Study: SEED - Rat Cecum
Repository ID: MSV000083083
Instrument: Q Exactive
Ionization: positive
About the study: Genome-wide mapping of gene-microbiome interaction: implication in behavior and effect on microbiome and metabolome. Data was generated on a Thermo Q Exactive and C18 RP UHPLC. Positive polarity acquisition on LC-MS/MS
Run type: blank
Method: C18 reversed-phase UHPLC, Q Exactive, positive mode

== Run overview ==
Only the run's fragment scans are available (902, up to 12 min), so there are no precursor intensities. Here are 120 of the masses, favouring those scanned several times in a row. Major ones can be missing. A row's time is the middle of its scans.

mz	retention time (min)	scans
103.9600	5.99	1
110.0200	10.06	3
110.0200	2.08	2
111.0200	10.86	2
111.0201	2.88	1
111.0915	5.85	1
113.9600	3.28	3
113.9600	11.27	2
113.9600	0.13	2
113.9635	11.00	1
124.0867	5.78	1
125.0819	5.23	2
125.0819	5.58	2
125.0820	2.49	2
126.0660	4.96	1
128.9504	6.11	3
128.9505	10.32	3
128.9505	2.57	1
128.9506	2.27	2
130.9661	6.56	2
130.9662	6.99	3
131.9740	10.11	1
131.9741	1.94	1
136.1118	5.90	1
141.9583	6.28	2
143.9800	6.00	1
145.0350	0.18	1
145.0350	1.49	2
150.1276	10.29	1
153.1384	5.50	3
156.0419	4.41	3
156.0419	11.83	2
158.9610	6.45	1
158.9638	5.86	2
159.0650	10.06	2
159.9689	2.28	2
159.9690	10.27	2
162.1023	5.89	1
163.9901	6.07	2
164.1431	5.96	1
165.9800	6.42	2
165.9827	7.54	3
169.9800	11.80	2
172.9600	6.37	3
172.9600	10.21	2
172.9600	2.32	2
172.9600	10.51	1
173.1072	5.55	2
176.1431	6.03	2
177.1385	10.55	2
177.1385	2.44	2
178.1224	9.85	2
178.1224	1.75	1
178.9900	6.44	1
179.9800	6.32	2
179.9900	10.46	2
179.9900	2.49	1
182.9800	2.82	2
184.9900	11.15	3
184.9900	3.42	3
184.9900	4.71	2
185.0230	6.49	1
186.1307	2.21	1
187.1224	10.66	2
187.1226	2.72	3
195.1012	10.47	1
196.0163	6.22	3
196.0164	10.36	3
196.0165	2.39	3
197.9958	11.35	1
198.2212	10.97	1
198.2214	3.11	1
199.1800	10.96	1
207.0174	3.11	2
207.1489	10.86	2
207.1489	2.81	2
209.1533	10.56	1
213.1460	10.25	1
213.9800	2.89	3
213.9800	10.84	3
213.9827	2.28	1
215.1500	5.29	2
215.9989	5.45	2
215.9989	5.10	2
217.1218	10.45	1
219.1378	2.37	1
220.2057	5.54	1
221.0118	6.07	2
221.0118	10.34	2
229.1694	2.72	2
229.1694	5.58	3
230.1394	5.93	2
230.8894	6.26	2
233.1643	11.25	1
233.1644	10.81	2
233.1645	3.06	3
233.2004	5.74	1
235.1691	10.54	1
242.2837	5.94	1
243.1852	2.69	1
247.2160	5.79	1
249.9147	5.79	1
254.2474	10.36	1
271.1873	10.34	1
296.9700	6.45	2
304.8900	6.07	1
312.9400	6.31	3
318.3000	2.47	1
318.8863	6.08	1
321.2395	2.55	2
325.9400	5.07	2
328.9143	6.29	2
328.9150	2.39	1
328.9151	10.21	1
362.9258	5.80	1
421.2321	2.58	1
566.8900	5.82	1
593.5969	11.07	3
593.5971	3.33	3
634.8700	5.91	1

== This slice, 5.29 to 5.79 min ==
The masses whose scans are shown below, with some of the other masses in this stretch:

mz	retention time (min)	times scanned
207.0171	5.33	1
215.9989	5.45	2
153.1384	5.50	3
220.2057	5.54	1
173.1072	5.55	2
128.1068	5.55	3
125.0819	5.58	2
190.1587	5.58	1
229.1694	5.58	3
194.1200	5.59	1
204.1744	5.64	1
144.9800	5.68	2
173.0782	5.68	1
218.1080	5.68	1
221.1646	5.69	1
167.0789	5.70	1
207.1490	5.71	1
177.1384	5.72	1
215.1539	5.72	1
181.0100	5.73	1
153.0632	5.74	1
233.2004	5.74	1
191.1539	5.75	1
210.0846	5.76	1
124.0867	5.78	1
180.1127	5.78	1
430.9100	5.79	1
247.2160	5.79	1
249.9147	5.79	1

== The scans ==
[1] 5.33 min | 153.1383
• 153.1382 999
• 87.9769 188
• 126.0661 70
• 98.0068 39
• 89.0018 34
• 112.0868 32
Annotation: Best ion formula, uncertain: C9H17N2+. This scan alone may not settle the call.

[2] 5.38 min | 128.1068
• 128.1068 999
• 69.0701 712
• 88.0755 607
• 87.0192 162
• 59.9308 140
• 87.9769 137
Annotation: Likely formula C7H13NO ([M+H]+, ion C7H14NO+). Confidence 0.83.
Peaks: 69.0701 = C5H9+ (loss of C2H5NO) | 88.0755 = C4H10NO+ (loss of C3H4) | 128.1068 = C7H14NO+ precursor

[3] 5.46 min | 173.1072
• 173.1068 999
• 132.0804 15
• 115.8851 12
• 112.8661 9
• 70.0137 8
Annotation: The ion is C11H13N2+.

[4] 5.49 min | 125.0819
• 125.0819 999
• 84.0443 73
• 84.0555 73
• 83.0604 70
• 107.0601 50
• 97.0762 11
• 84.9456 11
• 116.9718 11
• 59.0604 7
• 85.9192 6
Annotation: Best ion formula, uncertain: C5H9N4+.

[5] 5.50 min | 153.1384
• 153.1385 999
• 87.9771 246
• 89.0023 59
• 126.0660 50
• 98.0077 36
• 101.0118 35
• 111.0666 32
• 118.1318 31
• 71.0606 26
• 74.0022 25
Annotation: Best ion formula, uncertain: C9H17N2+. This scan alone may not settle the call.

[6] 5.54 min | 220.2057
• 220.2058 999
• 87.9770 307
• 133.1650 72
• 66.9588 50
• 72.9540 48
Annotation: Best ion formula, uncertain: C15H26N+.

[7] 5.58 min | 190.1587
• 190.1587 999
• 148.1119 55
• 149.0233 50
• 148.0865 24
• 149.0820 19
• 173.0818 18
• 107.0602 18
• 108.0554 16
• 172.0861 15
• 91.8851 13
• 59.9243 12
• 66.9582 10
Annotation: The ion is C13H20N+. This scan alone may not settle the call.

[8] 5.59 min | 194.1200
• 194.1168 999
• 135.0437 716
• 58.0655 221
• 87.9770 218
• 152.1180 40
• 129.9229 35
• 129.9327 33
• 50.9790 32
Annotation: Likely formula C11H15NO2 ([M+H]+, ion C11H16NO2+). Confidence 0.79.
Peaks: 58.0655 = C3H8N+ | 135.0437 = C8H7O2+ (loss of C3H9N) | 194.1168 = C11H16NO2+ precursor

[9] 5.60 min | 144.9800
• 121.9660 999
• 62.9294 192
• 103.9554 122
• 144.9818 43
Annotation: Likely inorganic or metal-containing ion. This scan alone may not settle the call. Confidence 0.78.

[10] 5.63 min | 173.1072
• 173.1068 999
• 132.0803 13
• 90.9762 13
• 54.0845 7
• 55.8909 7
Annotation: The ion is C11H13N2+.

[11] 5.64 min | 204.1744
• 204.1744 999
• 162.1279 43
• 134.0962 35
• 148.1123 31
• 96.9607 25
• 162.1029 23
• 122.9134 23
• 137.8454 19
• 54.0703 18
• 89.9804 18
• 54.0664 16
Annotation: The ion is C14H22N+.

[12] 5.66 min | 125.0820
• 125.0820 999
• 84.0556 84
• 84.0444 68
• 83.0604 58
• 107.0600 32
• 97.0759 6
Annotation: Best ion formula, uncertain: C5H9N4+. Confidence 0.88.
Peaks: 83.0604 = C4H7N2+ (loss of CH2N2) | 84.0556 = C3H6N3+ (loss of C2H3N) | 125.0820 = C5H9N4+ precursor

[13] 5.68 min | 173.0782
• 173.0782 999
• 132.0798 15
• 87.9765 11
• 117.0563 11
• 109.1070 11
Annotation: Likely inorganic or metal-containing ion. This scan alone may not settle the call. Confidence 0.78.

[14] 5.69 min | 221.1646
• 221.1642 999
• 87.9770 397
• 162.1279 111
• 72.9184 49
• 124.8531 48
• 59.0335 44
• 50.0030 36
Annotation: The ion is C13H21N2O+. This scan alone may not settle the call.

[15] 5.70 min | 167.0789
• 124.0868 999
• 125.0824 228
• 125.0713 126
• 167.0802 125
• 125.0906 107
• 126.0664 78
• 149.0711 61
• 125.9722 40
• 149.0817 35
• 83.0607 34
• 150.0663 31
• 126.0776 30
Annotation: Formula: undetermined. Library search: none.

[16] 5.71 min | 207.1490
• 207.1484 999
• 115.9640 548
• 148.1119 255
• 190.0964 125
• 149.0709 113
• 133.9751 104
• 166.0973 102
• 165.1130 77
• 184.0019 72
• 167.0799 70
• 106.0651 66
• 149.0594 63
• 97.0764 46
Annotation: Formula: undetermined. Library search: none.

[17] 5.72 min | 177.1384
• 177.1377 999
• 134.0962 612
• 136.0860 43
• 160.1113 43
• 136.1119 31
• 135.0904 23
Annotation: Likely formula C11H16N2 ([M+H]+, ion C11H17N2+). Confidence 0.88.
Peaks: 134.0962 = C9H12N+ (loss of C2H5N) | 136.1119 = C9H14N+ (loss of C2H3N) | 160.1113 = C11H14N+ (loss of NH3) | 177.1377 = C11H17N2+ precursor
Structure candidates for C11H16N2 [M+H]+, most likely first: 1-(3-Methylphenyl)piperazine, Cc1cccc(N2CCNCC2)c1 0.10 | 1-(4-methylphenyl)piperazine, Cc1ccc(N2CCNCC2)cc1 0.05 | Ortho-Methylphenylpiperazine, Cc1ccccc1N1CCNCC1 0.03 | 1-methyl-3-phenylpiperazine, CN1CCNC(c2ccccc2)C1 0.03 | other 0.79

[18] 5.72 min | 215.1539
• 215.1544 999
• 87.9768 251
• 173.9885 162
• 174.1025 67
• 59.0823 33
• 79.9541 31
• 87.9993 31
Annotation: Best ion formula, uncertain: C14H19N2+. This scan alone may not settle the call.

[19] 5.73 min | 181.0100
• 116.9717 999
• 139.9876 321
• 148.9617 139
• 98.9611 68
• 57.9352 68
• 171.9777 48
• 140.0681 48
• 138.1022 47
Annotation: Likely inorganic or metal-containing ion. Confidence 0.80.

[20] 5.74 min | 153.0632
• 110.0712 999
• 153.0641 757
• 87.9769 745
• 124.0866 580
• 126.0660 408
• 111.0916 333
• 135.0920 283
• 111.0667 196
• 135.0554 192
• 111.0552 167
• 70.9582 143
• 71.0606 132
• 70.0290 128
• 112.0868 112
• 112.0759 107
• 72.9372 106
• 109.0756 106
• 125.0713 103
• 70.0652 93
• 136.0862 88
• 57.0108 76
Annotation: Formula: undetermined. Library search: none.

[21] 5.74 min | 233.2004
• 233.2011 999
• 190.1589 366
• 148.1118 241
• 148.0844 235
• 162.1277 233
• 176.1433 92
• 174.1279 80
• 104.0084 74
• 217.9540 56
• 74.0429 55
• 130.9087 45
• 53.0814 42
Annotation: Likely formula C15H24N2 ([M+H]+, ion C15H25N2+). Confidence 0.84.
Peaks: 148.1118 = C10H14N+ (loss of C5H11N) | 162.1277 = C11H16N+ (loss of C4H9N) | 174.1279 = C12H16N+ (loss of C3H9N) | 176.1433 = C12H18N+ (loss of C3H7N) | 190.1589 = C13H20N+ (loss of C2H5N) | 233.2011 = C15H25N2+ precursor

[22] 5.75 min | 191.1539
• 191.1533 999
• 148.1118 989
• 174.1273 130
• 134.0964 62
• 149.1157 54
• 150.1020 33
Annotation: Likely formula C12H18N2 ([M+H]+, ion C12H19N2+). Confidence 0.90.
Peaks: 134.0964 = C9H12N+ (loss of C3H7N) | 148.1118 = C10H14N+ (loss of C2H5N) | 174.1273 = C12H16N+ (loss of NH3) | 191.1533 = C12H19N2+ precursor

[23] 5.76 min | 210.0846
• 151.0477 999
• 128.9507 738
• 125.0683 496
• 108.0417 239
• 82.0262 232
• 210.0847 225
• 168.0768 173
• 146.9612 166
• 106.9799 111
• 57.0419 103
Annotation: Best ion formula, uncertain: C7H13N3NaO3+. Confidence 0.63.
Peaks: 82.0262 = C2H5NNaO+ | 108.0417 = C4H7NNaO+ | 125.0683 = C4H10N2NaO+ (loss of C3H3NO2) | 151.0477 = C5H8N2NaO2+ (loss of C2H5NO) | 168.0768 = C7H10N3O2+ | 210.0847 = C7H13N3NaO3+ precursor

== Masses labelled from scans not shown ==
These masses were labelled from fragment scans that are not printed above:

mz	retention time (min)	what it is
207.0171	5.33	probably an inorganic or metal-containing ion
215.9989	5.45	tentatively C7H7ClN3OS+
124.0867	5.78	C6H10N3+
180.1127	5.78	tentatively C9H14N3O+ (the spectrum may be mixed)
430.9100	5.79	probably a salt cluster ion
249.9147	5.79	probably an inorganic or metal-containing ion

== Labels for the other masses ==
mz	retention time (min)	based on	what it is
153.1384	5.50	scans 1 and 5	tentatively C9H17N2+
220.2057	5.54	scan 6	tentatively C15H26N+
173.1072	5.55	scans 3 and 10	probably C11H13N2+
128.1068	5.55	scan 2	probably C7H13NO [M+H]+
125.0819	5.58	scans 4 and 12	tentatively C5H9N4+
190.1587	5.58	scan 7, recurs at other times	probably C13H20N+ (perhaps background, or a peak's tail)
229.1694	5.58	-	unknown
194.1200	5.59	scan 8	probably C11H15NO2 [M+H]+
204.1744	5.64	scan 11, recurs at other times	probably C14H22N+ (perhaps background, or a peak's tail)
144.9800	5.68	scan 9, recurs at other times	probably an inorganic or metal-containing ion (perhaps background, or a peak's tail)
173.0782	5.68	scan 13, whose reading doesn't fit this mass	unknown
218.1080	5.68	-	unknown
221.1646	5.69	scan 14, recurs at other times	probably C13H21N2O+ (perhaps background, or a peak's tail)
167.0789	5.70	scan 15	unknown
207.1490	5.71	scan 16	unknown
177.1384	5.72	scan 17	probably C11H16N2 [M+H]+
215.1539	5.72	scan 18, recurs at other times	tentatively C14H19N2+ (perhaps background, or a peak's tail)
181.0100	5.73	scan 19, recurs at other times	probably an inorganic or metal-containing ion (perhaps background, or a peak's tail)
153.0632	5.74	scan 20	unknown
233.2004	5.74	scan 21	probably C15H24N2 [M+H]+
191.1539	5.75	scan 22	probably C12H18N2 [M+H]+
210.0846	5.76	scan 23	tentatively C7H13N3NaO3+
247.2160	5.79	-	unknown